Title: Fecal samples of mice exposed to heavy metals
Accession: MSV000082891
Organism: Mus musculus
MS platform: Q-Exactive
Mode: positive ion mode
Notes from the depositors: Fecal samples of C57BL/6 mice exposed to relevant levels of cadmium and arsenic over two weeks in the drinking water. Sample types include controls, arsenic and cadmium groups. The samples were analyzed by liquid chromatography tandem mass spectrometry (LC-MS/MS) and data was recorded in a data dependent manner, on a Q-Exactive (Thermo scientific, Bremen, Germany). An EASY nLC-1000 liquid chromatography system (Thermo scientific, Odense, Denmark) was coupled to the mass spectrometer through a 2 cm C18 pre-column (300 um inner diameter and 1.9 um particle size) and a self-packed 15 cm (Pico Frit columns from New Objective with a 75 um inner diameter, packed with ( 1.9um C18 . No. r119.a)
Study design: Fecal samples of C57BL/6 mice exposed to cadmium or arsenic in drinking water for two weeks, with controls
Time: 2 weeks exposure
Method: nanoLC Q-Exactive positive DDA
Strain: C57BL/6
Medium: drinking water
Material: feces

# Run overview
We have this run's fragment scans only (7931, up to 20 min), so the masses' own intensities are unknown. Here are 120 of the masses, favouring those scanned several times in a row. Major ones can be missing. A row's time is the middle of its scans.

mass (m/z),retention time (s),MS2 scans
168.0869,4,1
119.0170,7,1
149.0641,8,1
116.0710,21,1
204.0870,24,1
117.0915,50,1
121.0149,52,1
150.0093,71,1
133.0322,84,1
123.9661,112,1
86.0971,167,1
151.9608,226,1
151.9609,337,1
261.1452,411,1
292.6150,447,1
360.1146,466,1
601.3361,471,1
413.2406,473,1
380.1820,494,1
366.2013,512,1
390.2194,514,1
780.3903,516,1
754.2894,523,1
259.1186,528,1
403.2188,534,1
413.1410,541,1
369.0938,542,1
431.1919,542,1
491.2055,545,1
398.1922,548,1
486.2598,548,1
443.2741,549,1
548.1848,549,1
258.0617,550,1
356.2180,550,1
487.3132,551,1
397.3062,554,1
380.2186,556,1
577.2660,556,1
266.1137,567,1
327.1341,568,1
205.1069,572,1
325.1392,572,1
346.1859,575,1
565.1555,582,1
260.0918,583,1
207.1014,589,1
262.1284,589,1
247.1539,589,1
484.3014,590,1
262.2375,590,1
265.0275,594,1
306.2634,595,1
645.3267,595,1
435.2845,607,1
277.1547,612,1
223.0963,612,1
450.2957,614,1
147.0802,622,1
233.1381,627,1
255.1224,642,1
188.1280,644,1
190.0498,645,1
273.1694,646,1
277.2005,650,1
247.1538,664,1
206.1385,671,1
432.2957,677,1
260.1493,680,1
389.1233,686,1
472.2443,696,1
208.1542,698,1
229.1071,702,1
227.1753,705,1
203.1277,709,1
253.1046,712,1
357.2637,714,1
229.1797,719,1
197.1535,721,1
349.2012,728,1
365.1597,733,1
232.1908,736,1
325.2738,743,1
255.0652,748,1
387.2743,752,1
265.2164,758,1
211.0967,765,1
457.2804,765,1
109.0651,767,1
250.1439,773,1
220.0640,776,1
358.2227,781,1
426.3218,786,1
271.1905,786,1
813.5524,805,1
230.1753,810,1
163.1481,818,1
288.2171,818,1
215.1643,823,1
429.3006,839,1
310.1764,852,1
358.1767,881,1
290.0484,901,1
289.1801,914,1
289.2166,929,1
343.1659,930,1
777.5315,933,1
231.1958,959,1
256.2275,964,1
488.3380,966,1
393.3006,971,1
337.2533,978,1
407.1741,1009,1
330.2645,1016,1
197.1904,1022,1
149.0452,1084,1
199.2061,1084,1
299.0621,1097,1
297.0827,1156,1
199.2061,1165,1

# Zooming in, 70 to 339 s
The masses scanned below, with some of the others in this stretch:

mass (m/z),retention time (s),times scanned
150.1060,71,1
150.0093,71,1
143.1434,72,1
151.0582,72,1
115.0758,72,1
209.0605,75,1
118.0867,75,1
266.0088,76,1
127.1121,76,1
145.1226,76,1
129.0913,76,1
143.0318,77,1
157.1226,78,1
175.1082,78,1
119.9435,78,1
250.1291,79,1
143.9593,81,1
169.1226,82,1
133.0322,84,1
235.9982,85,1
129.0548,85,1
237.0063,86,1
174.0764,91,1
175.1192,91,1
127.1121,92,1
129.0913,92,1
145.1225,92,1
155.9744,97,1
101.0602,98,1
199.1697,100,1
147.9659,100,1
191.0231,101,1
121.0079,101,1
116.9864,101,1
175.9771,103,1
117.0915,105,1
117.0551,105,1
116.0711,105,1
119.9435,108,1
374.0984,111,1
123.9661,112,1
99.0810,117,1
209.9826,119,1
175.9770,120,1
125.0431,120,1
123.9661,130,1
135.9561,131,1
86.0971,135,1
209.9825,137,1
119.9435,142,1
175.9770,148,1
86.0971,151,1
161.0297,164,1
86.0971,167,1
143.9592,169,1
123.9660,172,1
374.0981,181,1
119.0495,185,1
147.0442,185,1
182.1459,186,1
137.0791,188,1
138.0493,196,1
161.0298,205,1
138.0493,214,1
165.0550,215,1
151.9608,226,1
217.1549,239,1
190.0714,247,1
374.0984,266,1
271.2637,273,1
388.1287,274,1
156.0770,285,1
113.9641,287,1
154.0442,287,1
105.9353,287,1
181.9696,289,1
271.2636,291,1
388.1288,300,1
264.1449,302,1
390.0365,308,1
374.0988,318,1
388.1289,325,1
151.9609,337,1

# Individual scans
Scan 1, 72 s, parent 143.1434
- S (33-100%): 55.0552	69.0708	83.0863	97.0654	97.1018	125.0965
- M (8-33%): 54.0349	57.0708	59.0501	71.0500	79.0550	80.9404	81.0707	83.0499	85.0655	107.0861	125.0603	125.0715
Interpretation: Ion C9H19O+, likely [M+H]+ of C9H18O; structure open.
Peak formulas, by exact mass:
- 97.1018: C7H13+ (C2H6O lost)
- 85.0655: C5H9O+ (C4H10 lost)
- 83.0863: C6H11+ (C3H8O lost)
- 81.0707: C6H9+
- 71.0500: C4H7O+ (C5H12 lost)
- 69.0708: C5H9+ (C4H10O lost)
- 59.0501: C3H7O+ (C6H12 lost)
- 57.0708: C4H9+ (C5H10O lost)
- 55.0552: C4H7+ (C5H12O lost)

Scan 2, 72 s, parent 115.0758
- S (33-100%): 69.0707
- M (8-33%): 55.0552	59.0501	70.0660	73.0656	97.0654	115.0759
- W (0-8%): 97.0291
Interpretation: Best formula C6H10O2 as [M+H]+; not identified further.
Peak formulas, by exact mass:
- 115.0759: C6H11O2+ precursor
- 97.0654: C6H9O+ (H2O lost)
- 73.0656: C4H9O+ (C2H2O lost)
- 69.0707: C5H9+ (CH2O2 lost)
- 59.0501: C3H7O+ (C3H4O lost)
- 55.0552: C4H7+ (C2H4O2 lost)

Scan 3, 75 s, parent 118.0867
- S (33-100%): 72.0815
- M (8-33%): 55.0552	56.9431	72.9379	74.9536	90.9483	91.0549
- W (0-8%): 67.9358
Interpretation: The ion is C5H12NO2+. Possibly formed in the source.
Peak formulas, by exact mass:
- 72.0815: C4H10N+ (CH2O2 lost)
- 55.0552: C4H7+ (CH5NO2 lost)

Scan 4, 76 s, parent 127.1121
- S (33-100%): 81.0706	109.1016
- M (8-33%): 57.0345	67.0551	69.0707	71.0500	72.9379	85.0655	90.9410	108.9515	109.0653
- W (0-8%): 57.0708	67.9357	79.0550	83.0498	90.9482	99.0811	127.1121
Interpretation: The ion is C8H15O+.
Peak formulas, by exact mass:
- 127.1121: C8H15O+ precursor
- 109.1016: C8H13+ (H2O lost)
- 99.0811: C6H11O+ (C2H4 lost)
- 85.0655: C5H9O+ (C3H6 lost)
- 83.0498: C5H7O+ (C3H8 lost)
- 81.0706: C6H9+ (C2H6O lost)
- 79.0550: C6H7+
- 71.0500: C4H7O+ (C4H8 lost)
- 69.0707: C5H9+ (C3H6O lost)
- 67.0551: C5H7+ (C3H8O lost)
- 57.0708: C4H9+ (C4H6O lost)
- 57.0345: C3H5O+ (C5H10 lost)

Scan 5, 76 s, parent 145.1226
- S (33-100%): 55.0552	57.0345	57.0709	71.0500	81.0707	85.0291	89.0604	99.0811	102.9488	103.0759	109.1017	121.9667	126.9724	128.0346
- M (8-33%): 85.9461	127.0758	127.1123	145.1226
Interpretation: The ion is C8H17O2+.
Peak formulas, by exact mass:
- 145.1226: C8H17O2+ precursor
- 127.1123: C8H15O+ (H2O lost)
- 109.1017: C8H13+ (2 H2O lost)
- 103.0759: C5H11O2+ (C3H6 lost)
- 99.0811: C6H11O+ (C2H6O lost)
- 81.0707: C6H9+
- 71.0500: C4H7O+ (C4H10O lost)
- 57.0709: C4H9+ (C4H8O2 lost)
- 57.0345: C3H5O+ (C5H12O lost)
- 55.0552: C4H7+ (C4H10O2 lost)

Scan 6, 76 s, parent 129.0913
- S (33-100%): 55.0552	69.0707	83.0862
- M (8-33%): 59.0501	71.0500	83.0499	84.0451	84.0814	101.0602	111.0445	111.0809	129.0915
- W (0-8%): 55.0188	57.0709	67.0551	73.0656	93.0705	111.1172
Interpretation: Ion C7H13O2+, likely [M+H]+ of C7H12O2; structure open.
Peak formulas, by exact mass:
- 129.0915: C7H13O2+ precursor
- 111.0809: C7H11O+ (H2O lost)
- 101.0602: C5H9O2+ (C2H4 lost)
- 93.0705: C7H9+ (2 H2O lost)
- 83.0862: C6H11+ (CH2O2 lost)
- 83.0499: C5H7O+ (C2H6O lost)
- 73.0656: C4H9O+ (C3H4O lost)
- 71.0500: C4H7O+ (C3H6O lost)
- 69.0707: C5H9+ (C2H4O2 lost)
- 67.0551: C5H7+ (C2H6O2 lost)
- 59.0501: C3H7O+ (C4H6O lost)
- 57.0709: C4H9+ (C3H4O2 lost)
- 55.0552: C4H7+ (C3H6O2 lost)
- 55.0188: C3H3O+ (C4H10O lost)

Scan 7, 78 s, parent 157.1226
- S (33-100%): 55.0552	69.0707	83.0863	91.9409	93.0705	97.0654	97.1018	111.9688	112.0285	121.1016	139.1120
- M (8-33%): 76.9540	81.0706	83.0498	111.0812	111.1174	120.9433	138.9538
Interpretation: Ion C9H17O2+, likely [M+H]+ of C9H16O2; structure open.
Possible structures for C9H16O2 [M+H]+ (probability):
- Hept-trans-2-en-1-yl acetate, CCCCC=CCOC(C)=O, p=0.06
- hex-2-en-1-yl propanoate, CCCC=CCOC(=O)CC, p=0.05
- Delta-nonalactone, CCCCC1CCCC(=O)O1, p=0.05
- Allyl hexanoate, C=CCOC(=O)CCCCC, p=0.03
- other, p=0.81
Peak formulas, by exact mass:
- 139.1120: C9H15O+ (H2O lost)
- 121.1016: C9H13+ (2 H2O lost)
- 111.1174: C8H15+ (CH2O2 lost)
- 111.0812: C7H11O+ (C2H6O lost)
- 97.1018: C7H13+ (C2H4O2 lost)
- 97.0654: C6H9O+ (C3H8O lost)
- 93.0705: C7H9+
- 83.0863: C6H11+ (C3H6O2 lost)
- 83.0498: C5H7O+ (C4H10O lost)
- 81.0706: C6H9+ (C3H8O2 lost)
- 69.0707: C5H9+ (C4H8O2 lost)
- 55.0552: C4H7+

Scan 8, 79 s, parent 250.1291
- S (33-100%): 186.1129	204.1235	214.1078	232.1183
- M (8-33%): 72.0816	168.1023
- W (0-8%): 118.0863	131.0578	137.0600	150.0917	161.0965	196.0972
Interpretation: Ion C10H20NO6+, likely [M+H]+ of C10H19NO6; structure open. Class: Carboxylic acids and derivatives.
Possible structures for C10H19NO6 [M+H]+ (probability):
- CC(C)C(NCC1(O)OCC(O)C1O)C(=O)O (in silico), p=0.14
- CC(C)C(NCC(=O)C(O)C(O)CO)C(=O)O, p=0.13
- O=C(O)CCCCNCC1(O)OCC(O)C1O, p=0.04
- other, p=0.69
Peak formulas, by exact mass:
- 232.1183: C10H18NO5+ (H2O lost)
- 214.1078: C10H16NO4+ (2 H2O lost)
- 204.1235: C9H18NO4+ (CH2O2 lost)
- 196.0972: C10H14NO3+ (3 H2O lost)
- 186.1129: C9H16NO3+ (CH2O2 + H2O lost)
- 168.1023: C9H14NO2+
- 150.0917: C9H12NO+
- 137.0600: C8H9O2+
- 118.0863: C5H12NO2+
- 72.0816: C4H10N+

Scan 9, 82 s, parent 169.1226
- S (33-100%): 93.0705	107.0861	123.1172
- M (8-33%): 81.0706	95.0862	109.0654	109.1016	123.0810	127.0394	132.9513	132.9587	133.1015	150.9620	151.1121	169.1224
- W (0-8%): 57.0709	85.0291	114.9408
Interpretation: Ion C10H17O2+, likely [M+H]+ of C10H16O2; structure open.
Peak formulas, by exact mass:
- 169.1224: C10H17O2+ precursor
- 151.1121: C10H15O+ (H2O lost)
- 133.1015: C10H13+ (2 H2O lost)
- 123.1172: C9H15+ (CH2O2 lost)
- 123.0810: C8H11O+ (C2H6O lost)
- 109.1016: C8H13+ (C2H4O2 lost)
- 109.0654: C7H9O+ (C3H8O lost)
- 107.0861: C8H11+ (C2H6O2 lost)
- 95.0862: C7H11+ (C3H6O2 lost)
- 93.0705: C7H9+ (C3H8O2 lost)
- 85.0291: C4H5O2+ (C6H12 lost)
- 81.0706: C6H9+ (C4H8O2 lost)
- 57.0709: C4H9+

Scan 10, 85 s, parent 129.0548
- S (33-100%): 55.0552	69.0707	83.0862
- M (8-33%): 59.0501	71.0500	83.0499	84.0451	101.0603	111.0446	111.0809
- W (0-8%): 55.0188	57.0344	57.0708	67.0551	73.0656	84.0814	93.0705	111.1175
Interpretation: The ion is C6H9O3+. Possibly formed in the source.
Peak formulas, by exact mass:
- 111.0446: C6H7O2+ (H2O lost)
- 101.0603: C5H9O2+ (CO lost)
- 83.0499: C5H7O+ (CH2O2 lost)
- 73.0656: C4H9O+ (C2O2 lost)
- 71.0500: C4H7O+ (C2H2O2 lost)
- 67.0551: C5H7+ (CH2O3 lost)
- 59.0501: C3H7O+ (C3H2O2 lost)
- 57.0708: C4H9+ (C2O3 lost)
- 57.0344: C3H5O+ (C3H4O2 lost)
- 55.0552: C4H7+ (C2H2O3 lost)
- 55.0188: C3H3O+ (C3H6O2 lost)

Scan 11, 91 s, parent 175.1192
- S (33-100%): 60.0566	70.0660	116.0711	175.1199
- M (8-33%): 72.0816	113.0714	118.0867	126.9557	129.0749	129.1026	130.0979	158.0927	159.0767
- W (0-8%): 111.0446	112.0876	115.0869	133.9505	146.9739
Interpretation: Level 3: C6H14N4O2 | [M+H]+ | Arginine or isomer | N=C(N)NCCCC(N)C(=O)O.
Peak formulas, by exact mass:
- 175.1199: C6H15N4O2+ precursor
- 158.0927: C6H12N3O2+ (NH3 lost)
- 130.0979: C5H12N3O+ (CH3NO lost)
- 116.0711: C5H10NO2+ (CH5N3 lost)
- 115.0869: C5H11N2O+ (CH4N2O lost)
- 113.0714: C5H9N2O+ (CH6N2O lost)
- 112.0876: C5H10N3+ (CH5NO2 lost)
- 72.0816: C4H10N+
- 70.0660: C4H8N+

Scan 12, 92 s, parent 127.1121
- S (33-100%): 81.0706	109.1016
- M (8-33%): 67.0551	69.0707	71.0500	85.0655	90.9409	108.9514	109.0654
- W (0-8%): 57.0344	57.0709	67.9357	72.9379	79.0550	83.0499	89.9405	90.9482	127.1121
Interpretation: The ion is C8H15O+.
Peak formulas, by exact mass:
- 127.1121: C8H15O+ precursor
- 109.1016: C8H13+ (H2O lost)
- 85.0655: C5H9O+ (C3H6 lost)
- 83.0499: C5H7O+ (C3H8 lost)
- 81.0706: C6H9+ (C2H6O lost)
- 79.0550: C6H7+
- 71.0500: C4H7O+ (C4H8 lost)
- 69.0707: C5H9+ (C3H6O lost)
- 67.0551: C5H7+ (C3H8O lost)
- 57.0709: C4H9+ (C4H6O lost)
- 57.0344: C3H5O+ (C5H10 lost)

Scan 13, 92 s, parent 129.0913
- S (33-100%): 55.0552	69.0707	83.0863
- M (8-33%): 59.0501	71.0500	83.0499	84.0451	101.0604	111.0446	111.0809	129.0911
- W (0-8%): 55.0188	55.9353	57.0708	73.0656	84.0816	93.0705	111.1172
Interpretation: Ion C7H13O2+, likely [M+H]+ of C7H12O2; structure open.
Peak formulas, by exact mass:
- 129.0911: C7H13O2+ precursor
- 111.0809: C7H11O+ (H2O lost)
- 101.0604: C5H9O2+ (C2H4 lost)
- 93.0705: C7H9+ (2 H2O lost)
- 83.0863: C6H11+ (CH2O2 lost)
- 83.0499: C5H7O+ (C2H6O lost)
- 73.0656: C4H9O+ (C3H4O lost)
- 71.0500: C4H7O+ (C3H6O lost)
- 69.0707: C5H9+ (C2H4O2 lost)
- 59.0501: C3H7O+ (C4H6O lost)
- 57.0708: C4H9+ (C3H4O2 lost)
- 55.0552: C4H7+ (C3H6O2 lost)
- 55.0188: C3H3O+ (C4H10O lost)

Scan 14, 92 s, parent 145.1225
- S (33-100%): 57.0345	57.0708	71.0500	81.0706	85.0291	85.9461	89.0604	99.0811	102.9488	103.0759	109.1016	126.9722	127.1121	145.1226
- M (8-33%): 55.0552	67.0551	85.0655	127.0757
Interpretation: The ion is C8H17O2+.
Peak formulas, by exact mass:
- 145.1226: C8H17O2+ precursor
- 127.1121: C8H15O+ (H2O lost)
- 109.1016: C8H13+ (2 H2O lost)
- 103.0759: C5H11O2+ (C3H6 lost)
- 99.0811: C6H11O+ (C2H6O lost)
- 85.0655: C5H9O+ (C3H8O lost)
- 81.0706: C6H9+
- 71.0500: C4H7O+ (C4H10O lost)
- 67.0551: C5H7+
- 57.0708: C4H9+ (C4H8O2 lost)
- 57.0345: C3H5O+ (C5H12O lost)
- 55.0552: C4H7+ (C4H10O2 lost)

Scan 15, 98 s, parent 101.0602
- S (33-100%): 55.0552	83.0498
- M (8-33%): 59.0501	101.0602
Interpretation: The ion is C5H9O2+.
Peak formulas, by exact mass:
- 101.0602: C5H9O2+ precursor
- 83.0498: C5H7O+ (H2O lost)
- 59.0501: C3H7O+ (C2H2O lost)
- 55.0552: C4H7+ (CH2O2 lost)

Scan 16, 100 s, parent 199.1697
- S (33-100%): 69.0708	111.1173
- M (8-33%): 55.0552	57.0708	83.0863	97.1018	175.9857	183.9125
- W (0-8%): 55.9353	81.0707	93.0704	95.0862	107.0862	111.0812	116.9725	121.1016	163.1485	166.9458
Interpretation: The ion is C12H23O2+.
Peak formulas, by exact mass:
- 163.1485: C12H19+ (2 H2O lost)
- 121.1016: C9H13+
- 111.1173: C8H15+ (C4H8O2 lost)
- 111.0812: C7H11O+ (C5H12O lost)
- 107.0862: C8H11+
- 97.1018: C7H13+
- 95.0862: C7H11+
- 93.0704: C7H9+
- 83.0863: C6H11+
- 81.0707: C6H9+
- 69.0708: C5H9+
- 57.0708: C4H9+
- 55.0552: C4H7+

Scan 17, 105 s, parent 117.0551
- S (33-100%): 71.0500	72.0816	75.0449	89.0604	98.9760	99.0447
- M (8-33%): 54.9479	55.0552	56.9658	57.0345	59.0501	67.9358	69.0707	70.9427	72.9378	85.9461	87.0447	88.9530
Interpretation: Ion C5H9O3+, likely [M+H]+ of C5H8O3; structure open.
Possible structures for C5H8O3 [M+H]+ (probability):
- Levulinic acid, CC(=O)CCC(=O)O, p=0.13
- 5-hydroxypentane-2,3-dione, CC(=O)C(=O)CCO, p=0.03
- other, p=0.84
Peak formulas, by exact mass:
- 99.0447: C5H7O2+ (H2O lost)
- 89.0604: C4H9O2+ (CO lost)
- 87.0447: C4H7O2+ (CH2O lost)
- 75.0449: C3H7O2+ (C2H2O lost)
- 71.0500: C4H7O+ (CH2O2 lost)
- 59.0501: C3H7O+ (C2H2O2 lost)
- 57.0345: C3H5O+ (C2H4O2 lost)
- 55.0552: C4H7+ (CH2O3 lost)

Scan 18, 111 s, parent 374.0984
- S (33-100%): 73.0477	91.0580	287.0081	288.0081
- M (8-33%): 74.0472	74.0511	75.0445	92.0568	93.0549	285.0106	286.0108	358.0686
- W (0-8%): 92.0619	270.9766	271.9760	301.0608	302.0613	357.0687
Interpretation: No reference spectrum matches. Formula: undetermined. Low-mass fragments fit 93.0549 C3H9O3+, 75.0445 C3H7O2+.

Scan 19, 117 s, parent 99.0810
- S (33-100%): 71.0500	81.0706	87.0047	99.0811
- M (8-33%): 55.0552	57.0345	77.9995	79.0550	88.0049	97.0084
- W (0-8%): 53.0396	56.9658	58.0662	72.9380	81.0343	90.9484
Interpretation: The ion is C6H11O+.
Peak formulas, by exact mass:
- 99.0811: C6H11O+ precursor
- 81.0706: C6H9+ (H2O lost)
- 71.0500: C4H7O+ (C2H4 lost)
- 57.0345: C3H5O+ (C3H6 lost)
- 55.0552: C4H7+ (C2H4O lost)
- 53.0396: C4H5+ (C2H6O lost)

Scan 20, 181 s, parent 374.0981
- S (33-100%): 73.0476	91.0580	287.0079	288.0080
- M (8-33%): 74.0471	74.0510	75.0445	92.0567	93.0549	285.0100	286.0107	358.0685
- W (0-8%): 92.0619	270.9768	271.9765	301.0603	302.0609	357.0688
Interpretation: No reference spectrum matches. Formula: undetermined. Low-mass fragments fit 93.0549 C3H9O3+, 75.0445 C3H7O2+.

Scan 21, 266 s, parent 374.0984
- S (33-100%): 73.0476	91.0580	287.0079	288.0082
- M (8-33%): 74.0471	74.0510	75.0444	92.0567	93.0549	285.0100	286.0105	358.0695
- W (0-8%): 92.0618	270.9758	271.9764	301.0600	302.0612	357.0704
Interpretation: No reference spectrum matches. Formula: undetermined. Low-mass fragments fit 93.0549 C3H9O3+, 75.0444 C3H7O2+.

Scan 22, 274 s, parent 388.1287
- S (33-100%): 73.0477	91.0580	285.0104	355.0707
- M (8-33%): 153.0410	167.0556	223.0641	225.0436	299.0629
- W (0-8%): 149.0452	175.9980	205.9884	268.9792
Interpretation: Reads as siloxane background ion.

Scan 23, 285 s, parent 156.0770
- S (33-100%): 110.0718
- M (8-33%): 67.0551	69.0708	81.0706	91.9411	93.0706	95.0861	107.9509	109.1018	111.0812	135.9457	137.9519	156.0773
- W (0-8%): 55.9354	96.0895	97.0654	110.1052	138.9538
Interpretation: Tentatively histidine, NC(Cc1c[nH]cn1)C(=O)O (C6H9N3O2, [M+H]+).
Possible structures for C6H9N3O2 [M+H]+ (probability):
- histidine, NC(Cc1c[nH]cn1)C(=O)O, p=0.66
- other, p=0.34
Peak formulas, by exact mass:
- 156.0773: C6H10N3O2+ precursor
- 110.0718: C5H8N3+ (CH2O2 lost)
- 69.0708: C5H9+ (CHN3O2 lost)
- 67.0551: C5H7+ (CH3N3O2 lost)

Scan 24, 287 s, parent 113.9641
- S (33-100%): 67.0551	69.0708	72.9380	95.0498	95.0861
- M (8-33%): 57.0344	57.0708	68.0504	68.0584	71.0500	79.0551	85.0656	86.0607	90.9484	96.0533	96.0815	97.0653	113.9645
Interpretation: Reads as iron adduct ion (FeC2H4NO+). This scan alone may not settle the call.

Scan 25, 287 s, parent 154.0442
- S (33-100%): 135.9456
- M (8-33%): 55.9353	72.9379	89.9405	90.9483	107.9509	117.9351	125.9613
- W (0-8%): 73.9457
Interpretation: Reads as inorganic or metal-containing ion.

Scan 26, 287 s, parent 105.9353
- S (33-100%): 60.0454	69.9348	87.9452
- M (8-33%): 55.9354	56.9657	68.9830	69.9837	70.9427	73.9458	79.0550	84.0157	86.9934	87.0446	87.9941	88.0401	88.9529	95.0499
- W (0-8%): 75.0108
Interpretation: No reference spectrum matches. Formula: undetermined.

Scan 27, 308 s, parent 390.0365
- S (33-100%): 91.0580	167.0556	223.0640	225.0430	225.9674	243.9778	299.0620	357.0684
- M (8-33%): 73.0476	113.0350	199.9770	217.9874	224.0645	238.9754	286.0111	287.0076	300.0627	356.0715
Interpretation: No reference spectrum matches. Formula: undetermined. Mass differences fit C6H10O4 to 243.9778. Low-mass fragments fit 113.0350 C4H5N2O2+.

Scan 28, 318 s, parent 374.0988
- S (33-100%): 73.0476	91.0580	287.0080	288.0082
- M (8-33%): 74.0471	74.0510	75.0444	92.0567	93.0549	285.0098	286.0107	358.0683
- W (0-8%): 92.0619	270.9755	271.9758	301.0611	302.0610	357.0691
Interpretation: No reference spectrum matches. Formula: undetermined. Low-mass fragments fit 93.0549 C3H9O3+, 75.0444 C3H7O2+.

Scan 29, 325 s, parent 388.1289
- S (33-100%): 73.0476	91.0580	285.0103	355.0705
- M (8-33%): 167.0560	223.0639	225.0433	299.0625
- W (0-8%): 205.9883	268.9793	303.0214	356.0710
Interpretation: Reads as siloxane background ion.

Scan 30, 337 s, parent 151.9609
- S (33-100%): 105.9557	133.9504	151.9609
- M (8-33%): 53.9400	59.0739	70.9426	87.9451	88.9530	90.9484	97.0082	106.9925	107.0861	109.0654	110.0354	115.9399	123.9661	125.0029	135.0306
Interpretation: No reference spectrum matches. Formula: undetermined. Mass differences fit H2O to 133.9504, CO to 123.9661, 2 H2O to 115.9399, CH2O2 to 105.9557.

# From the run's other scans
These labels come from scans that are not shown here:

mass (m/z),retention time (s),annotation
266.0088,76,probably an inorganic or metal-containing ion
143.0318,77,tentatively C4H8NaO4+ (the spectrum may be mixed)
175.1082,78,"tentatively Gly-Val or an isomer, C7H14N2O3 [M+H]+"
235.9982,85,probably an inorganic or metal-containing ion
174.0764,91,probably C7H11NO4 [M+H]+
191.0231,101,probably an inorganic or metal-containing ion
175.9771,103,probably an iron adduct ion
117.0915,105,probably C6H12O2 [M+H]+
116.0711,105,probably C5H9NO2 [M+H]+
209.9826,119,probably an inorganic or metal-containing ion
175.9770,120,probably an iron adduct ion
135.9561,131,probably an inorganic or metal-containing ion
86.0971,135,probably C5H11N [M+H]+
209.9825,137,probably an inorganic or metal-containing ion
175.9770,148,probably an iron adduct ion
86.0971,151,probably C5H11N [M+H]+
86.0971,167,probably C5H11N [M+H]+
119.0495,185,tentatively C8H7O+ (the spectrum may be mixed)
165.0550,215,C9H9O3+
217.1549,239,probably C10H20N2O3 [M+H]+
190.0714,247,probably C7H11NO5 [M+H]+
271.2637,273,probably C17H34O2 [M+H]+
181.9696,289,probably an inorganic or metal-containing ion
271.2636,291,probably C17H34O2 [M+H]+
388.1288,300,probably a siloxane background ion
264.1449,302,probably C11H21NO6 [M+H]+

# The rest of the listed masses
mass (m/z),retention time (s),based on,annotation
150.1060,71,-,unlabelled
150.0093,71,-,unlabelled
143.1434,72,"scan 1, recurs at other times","probably C9H18O [M+H]+ (perhaps background, or a peak's tail)"
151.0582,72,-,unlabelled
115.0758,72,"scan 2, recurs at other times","probably C6H10O2 [M+H]+ (perhaps background, or a peak's tail)"
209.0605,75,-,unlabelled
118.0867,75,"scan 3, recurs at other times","C5H12NO2+ (perhaps background, or a peak's tail)"
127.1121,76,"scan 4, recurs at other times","C8H15O+ (perhaps background, or a peak's tail)"
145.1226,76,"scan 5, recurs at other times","C8H17O2+ (perhaps background, or a peak's tail)"
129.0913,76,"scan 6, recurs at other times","probably C7H12O2 [M+H]+ (perhaps background, or a peak's tail)"
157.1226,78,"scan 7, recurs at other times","probably C9H16O2 [M+H]+ (perhaps background, or a peak's tail)"
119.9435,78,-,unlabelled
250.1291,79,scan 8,probably C10H19NO6 [M+H]+
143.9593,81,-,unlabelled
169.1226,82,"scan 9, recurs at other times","probably C10H16O2 [M+H]+ (perhaps background, or a peak's tail)"
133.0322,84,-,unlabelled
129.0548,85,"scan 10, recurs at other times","C6H9O3+ (perhaps background, or a peak's tail)"
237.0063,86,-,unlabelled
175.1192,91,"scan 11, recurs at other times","tentatively Arginine or an isomer, C6H14N4O2 [M+H]+ (perhaps background, or a peak's tail)"
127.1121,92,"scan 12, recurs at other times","C8H15O+ (perhaps background, or a peak's tail)"
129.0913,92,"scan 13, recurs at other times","probably C7H12O2 [M+H]+ (perhaps background, or a peak's tail)"
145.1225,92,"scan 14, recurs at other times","C8H17O2+ (perhaps background, or a peak's tail)"
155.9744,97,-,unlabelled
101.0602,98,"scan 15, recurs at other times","C5H9O2+ (perhaps background, or a peak's tail)"
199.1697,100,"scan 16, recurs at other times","C12H23O2+ (perhaps background, or a peak's tail)"
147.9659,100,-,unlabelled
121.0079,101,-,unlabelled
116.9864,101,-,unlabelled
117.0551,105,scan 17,probably C5H8O3 [M+H]+
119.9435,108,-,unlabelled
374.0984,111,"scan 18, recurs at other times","unlabelled (perhaps background, or a peak's tail)"
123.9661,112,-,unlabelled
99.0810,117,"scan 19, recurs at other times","C6H11O+ (perhaps background, or a peak's tail)"
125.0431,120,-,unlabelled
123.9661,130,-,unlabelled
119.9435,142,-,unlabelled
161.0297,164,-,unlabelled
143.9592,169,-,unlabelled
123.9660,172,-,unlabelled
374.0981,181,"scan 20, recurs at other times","unlabelled (perhaps background, or a peak's tail)"
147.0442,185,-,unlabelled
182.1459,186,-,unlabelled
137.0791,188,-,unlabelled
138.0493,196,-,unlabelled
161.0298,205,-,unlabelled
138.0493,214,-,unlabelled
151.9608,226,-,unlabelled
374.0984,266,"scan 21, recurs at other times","unlabelled (perhaps background, or a peak's tail)"
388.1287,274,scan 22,probably a siloxane background ion
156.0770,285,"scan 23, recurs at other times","tentatively histidine, C6H9N3O2 [M+H]+ (perhaps background, or a peak's tail)"
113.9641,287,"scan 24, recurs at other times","probably an iron adduct ion (perhaps background, or a peak's tail)"
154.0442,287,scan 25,probably an inorganic or metal-containing ion
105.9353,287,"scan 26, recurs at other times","unlabelled (perhaps background, or a peak's tail)"
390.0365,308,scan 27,unlabelled
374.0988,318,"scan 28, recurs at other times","unlabelled (perhaps background, or a peak's tail)"
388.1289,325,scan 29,probably a siloxane background ion
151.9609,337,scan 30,unlabelled